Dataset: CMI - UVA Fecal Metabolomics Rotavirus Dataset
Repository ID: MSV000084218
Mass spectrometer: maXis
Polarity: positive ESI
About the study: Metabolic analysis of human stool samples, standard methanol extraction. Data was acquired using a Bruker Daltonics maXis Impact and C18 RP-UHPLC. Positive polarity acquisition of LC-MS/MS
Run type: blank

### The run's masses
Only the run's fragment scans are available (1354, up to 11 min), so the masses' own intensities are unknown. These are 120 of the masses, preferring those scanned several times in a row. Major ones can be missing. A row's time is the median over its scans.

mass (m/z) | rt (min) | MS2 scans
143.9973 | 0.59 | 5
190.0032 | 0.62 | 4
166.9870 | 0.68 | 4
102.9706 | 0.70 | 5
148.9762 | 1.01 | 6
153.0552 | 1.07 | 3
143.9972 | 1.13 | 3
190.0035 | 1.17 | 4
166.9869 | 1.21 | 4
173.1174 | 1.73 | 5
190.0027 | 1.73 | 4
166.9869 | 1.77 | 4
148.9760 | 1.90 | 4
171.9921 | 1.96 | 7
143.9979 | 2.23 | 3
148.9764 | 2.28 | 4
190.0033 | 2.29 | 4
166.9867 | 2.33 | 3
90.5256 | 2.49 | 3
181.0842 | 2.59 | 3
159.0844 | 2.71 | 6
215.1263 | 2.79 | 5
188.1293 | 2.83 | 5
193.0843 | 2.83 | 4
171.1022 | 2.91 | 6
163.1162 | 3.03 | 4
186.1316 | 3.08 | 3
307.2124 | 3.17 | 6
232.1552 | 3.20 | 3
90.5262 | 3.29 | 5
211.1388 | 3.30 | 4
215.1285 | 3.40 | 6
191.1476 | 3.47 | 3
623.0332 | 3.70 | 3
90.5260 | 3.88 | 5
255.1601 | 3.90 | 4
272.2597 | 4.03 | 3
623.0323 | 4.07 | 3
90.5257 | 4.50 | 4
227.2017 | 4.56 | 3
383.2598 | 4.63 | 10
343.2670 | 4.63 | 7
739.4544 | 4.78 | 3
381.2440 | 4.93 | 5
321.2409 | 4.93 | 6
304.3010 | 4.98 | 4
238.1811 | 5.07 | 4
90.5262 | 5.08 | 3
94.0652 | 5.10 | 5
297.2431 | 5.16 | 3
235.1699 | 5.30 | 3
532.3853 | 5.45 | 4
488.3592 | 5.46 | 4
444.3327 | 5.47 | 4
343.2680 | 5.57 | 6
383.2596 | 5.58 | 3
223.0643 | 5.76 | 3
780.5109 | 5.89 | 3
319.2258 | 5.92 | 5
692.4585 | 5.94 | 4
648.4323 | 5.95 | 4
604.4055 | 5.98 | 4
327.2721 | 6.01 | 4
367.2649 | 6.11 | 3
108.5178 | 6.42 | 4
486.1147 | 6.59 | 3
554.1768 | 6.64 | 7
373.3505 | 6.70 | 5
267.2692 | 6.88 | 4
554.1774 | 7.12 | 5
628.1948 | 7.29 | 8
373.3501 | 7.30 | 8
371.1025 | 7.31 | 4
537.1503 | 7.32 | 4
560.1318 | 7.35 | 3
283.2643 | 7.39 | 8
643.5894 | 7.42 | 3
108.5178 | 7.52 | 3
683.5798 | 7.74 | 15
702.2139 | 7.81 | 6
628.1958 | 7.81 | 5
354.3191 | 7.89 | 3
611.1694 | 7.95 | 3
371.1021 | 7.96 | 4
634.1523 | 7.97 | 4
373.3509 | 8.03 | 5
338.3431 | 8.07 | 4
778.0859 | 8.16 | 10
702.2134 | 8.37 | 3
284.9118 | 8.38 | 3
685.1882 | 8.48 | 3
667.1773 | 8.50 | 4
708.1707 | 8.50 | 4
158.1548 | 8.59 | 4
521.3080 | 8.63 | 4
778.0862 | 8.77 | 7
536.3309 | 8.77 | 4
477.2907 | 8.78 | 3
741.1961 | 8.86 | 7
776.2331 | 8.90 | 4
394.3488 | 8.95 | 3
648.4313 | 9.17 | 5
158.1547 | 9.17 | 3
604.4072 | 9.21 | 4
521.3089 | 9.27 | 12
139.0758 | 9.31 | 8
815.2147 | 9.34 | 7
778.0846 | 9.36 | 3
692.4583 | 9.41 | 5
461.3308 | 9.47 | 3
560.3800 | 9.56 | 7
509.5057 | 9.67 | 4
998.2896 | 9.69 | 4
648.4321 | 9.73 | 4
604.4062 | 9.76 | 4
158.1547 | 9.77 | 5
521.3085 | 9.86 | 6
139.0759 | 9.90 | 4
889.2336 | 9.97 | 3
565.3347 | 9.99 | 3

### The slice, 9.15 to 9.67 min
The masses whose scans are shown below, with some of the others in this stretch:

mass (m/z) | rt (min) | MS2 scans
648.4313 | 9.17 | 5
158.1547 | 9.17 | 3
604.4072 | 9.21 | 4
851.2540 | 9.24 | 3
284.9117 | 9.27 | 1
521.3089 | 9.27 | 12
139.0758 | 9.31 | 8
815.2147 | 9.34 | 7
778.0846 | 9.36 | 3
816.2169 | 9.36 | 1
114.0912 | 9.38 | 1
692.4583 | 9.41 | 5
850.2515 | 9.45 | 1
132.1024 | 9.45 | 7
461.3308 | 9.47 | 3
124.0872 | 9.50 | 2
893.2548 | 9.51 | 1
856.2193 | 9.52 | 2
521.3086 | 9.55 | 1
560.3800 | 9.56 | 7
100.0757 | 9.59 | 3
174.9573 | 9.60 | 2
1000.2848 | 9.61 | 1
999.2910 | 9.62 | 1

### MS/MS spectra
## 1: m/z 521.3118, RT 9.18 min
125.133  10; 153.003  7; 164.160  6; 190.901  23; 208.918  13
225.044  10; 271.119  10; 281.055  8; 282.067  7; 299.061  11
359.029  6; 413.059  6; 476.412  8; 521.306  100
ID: Low-mass fragments fit 125.133 C9H17+.

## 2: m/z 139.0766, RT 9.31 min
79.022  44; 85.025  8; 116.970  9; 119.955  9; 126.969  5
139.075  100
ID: Best ion formula, uncertain: C8H11O2+. This scan alone may not settle the call.

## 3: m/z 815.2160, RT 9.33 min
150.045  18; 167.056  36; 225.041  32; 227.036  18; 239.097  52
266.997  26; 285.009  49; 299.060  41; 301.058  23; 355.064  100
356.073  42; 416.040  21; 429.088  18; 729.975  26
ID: Reads as siloxane background ion. This scan alone may not settle the call.

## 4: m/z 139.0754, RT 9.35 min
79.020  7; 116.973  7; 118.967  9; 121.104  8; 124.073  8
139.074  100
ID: Ion formula C8H11O2+; adduct and structure open. This scan alone may not settle the call.

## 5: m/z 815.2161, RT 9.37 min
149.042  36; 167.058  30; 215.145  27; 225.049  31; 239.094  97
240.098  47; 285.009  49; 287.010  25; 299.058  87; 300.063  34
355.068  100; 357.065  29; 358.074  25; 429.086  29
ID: Reads as siloxane background ion. This scan alone may not settle the call.

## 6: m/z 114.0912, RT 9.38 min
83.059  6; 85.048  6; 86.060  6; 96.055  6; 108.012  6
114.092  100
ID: Best ion formula, uncertain: C6H12NO+. This ion alone may not settle the call.

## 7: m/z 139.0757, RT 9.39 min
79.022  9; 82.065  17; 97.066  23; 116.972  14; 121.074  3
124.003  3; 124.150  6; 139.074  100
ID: Likely formula C8H10O2 ([M+H]+, ion C8H11O2+).

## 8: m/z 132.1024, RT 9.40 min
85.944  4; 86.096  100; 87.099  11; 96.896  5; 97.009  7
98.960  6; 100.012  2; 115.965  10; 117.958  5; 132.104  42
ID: Tentatively Leucine, CC(C)CC(N)C(=O)O or a related isomer (C6H13NO2, [M+H]+). Class: Carboxylic acids and derivatives.
Assigned peaks: 86.096 C5H12N+

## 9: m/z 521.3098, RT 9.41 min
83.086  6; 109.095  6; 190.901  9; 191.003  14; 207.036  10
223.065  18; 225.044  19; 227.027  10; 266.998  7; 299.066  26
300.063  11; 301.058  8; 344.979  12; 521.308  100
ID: Reads as siloxane background ion. This scan alone may not settle the call.

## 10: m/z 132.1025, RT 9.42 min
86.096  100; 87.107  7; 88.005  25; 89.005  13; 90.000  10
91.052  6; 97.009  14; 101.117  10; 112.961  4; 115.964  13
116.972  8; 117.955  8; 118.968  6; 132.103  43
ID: Likely formula C6H13NO2 ([M+H]+, ion C6H14NO2+). Class: Carboxylic acids and derivatives.
Possible structures for C6H13NO2 [M+H]+ (probability): Leucine, CC(C)CC(N)C(=O)O: 0.13; Isoleucine, CCC(C)C(N)C(=O)O: 0.06; Norleucine, CCCCC(N)C(=O)O: 0.04; other: 0.77
Assigned peaks: 86.096 C5H12N+; 132.103 C6H14NO2+ (precursor)

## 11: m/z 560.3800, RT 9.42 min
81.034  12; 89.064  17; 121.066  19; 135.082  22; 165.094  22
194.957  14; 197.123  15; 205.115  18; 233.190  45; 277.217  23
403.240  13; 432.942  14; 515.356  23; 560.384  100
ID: Low-mass fragments fit 121.066 C8H9O+, 81.034 C5H5O+.

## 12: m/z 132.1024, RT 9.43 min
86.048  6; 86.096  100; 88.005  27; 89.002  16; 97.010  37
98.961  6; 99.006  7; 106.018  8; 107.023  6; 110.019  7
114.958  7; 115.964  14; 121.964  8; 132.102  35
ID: Tentatively Leucine, CC(C)CC(N)C(=O)O or a related isomer (C6H13NO2, [M+H]+). Class: Carboxylic acids and derivatives. This scan alone may not settle the call.
Assigned peaks: 86.096 C5H12N+; 132.102 C6H14NO2+ (precursor)

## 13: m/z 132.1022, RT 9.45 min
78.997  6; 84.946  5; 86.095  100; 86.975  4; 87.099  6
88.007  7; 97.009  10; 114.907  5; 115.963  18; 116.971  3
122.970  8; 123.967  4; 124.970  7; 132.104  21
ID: Ion formula C6H14NO2+; adduct and structure open. This scan alone may not settle the call.

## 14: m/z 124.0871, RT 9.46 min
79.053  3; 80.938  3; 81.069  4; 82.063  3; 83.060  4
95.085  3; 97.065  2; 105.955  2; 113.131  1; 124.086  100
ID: Best ion formula, uncertain: C6H10N3+.

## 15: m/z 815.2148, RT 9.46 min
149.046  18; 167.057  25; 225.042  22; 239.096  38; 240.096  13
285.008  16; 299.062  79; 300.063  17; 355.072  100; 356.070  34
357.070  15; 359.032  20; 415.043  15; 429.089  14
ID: Reads as siloxane background ion.

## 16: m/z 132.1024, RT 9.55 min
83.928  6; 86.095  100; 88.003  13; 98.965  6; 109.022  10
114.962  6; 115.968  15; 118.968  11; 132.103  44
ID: Ion formula C6H14NO2+; adduct and structure open. This scan alone may not settle the call.

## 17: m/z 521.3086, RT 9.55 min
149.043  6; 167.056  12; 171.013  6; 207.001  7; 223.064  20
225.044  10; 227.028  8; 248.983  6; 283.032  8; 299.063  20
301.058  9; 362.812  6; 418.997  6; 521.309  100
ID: Reads as siloxane background ion. This scan alone may not settle the call.

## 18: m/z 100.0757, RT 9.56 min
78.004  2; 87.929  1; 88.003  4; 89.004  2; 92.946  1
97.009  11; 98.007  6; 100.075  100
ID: Best ion formula, uncertain: C5H10NO+. This ion alone may not settle the call.

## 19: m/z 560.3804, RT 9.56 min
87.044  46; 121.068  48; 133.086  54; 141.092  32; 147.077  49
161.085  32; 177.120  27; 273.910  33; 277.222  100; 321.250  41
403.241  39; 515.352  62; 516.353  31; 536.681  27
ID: Low-mass fragments fit 147.077 C5H11N2O3+, 141.092 C8H13O2+, 87.044 C4H7O2+.

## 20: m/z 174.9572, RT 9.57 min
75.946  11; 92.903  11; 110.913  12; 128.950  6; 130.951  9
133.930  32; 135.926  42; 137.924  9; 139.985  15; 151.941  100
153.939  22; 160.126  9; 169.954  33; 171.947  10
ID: Reads as inorganic or metal-containing ion.

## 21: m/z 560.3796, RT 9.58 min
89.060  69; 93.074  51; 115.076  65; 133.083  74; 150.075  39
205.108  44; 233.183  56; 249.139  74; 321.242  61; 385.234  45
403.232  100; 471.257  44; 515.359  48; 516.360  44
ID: Best ion formula, uncertain: C29H54NO9+. The call may need more than this one scan.

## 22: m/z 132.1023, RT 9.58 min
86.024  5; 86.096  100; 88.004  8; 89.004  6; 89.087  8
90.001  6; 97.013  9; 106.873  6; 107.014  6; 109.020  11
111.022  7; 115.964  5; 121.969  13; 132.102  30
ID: Ion formula C6H14NO2+; adduct and structure open. This scan alone may not settle the call.

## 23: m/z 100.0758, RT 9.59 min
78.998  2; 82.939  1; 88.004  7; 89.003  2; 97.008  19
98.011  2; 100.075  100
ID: Best ion formula, uncertain: C5H10NO+. This ion alone may not settle the call.

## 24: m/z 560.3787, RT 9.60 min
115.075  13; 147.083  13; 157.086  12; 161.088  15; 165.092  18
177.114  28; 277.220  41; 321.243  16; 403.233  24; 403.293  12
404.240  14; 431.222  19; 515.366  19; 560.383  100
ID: Low-mass fragments fit 165.092 C10H13O2+.

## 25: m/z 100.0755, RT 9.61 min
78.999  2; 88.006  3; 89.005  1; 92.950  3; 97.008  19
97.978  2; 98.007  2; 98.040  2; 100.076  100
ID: Best ion formula, uncertain: C5H10NO+. This ion alone may not settle the call.

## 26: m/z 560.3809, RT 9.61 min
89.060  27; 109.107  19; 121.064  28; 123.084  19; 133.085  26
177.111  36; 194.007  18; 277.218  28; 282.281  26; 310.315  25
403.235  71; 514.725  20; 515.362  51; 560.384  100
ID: Low-mass fragments fit 89.060 C4H9O2+. Possible markers: 89.060 (polyethylene glycol unit).

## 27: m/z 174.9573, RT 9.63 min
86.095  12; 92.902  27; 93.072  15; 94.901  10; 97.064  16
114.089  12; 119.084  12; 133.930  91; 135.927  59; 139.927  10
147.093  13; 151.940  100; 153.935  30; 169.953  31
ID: Reads as inorganic or metal-containing ion.

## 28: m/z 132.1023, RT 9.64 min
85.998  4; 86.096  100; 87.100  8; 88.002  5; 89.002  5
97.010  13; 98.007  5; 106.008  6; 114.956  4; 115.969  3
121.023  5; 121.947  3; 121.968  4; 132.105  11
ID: Likely formula C6H13NO2 ([M+H]+, ion C6H14NO2+). Class: Carboxylic acids and derivatives.
Possible structures for C6H13NO2 [M+H]+ (probability): Leucine, CC(C)CC(N)C(=O)O: 0.13; Isoleucine, CCC(C)C(N)C(=O)O: 0.06; Norleucine, CCCCC(N)C(=O)O: 0.04; other: 0.77
Assigned peaks: 86.096 C5H12N+

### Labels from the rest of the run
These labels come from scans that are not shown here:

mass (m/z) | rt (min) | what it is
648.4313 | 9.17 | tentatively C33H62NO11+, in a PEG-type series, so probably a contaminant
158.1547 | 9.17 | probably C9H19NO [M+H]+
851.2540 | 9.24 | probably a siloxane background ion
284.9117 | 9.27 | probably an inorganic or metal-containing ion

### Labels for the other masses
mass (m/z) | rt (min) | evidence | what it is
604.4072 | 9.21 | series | likely an ethoxylated polymer, one of a series 44.026 Da apart in neutral mass
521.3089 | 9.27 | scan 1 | no label
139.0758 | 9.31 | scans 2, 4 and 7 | probably C8H10O2 [M+H]+
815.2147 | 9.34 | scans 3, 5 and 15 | probably a siloxane background ion
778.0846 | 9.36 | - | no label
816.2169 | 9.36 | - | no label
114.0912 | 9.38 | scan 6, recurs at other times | tentatively C6H12NO+ (perhaps background, or a peak's tail)
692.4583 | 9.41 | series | likely an ethoxylated polymer, one of a series 44.026 Da apart in neutral mass
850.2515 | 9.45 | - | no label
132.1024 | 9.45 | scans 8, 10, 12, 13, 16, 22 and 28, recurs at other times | tentatively Leucine or an isomer, C6H13NO2 [M+H]+ (perhaps background, or a peak's tail)
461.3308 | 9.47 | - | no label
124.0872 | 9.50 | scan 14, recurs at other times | tentatively C6H10N3+ (perhaps background, or a peak's tail)
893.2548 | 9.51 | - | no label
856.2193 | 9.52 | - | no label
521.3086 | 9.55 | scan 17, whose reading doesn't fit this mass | no label
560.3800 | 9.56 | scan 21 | tentatively C29H54NO9+, in a PEG-type series, so probably a contaminant
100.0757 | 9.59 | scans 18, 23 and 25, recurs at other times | tentatively C5H10NO+ (perhaps background, or a peak's tail)
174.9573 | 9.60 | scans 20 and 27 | probably an inorganic or metal-containing ion
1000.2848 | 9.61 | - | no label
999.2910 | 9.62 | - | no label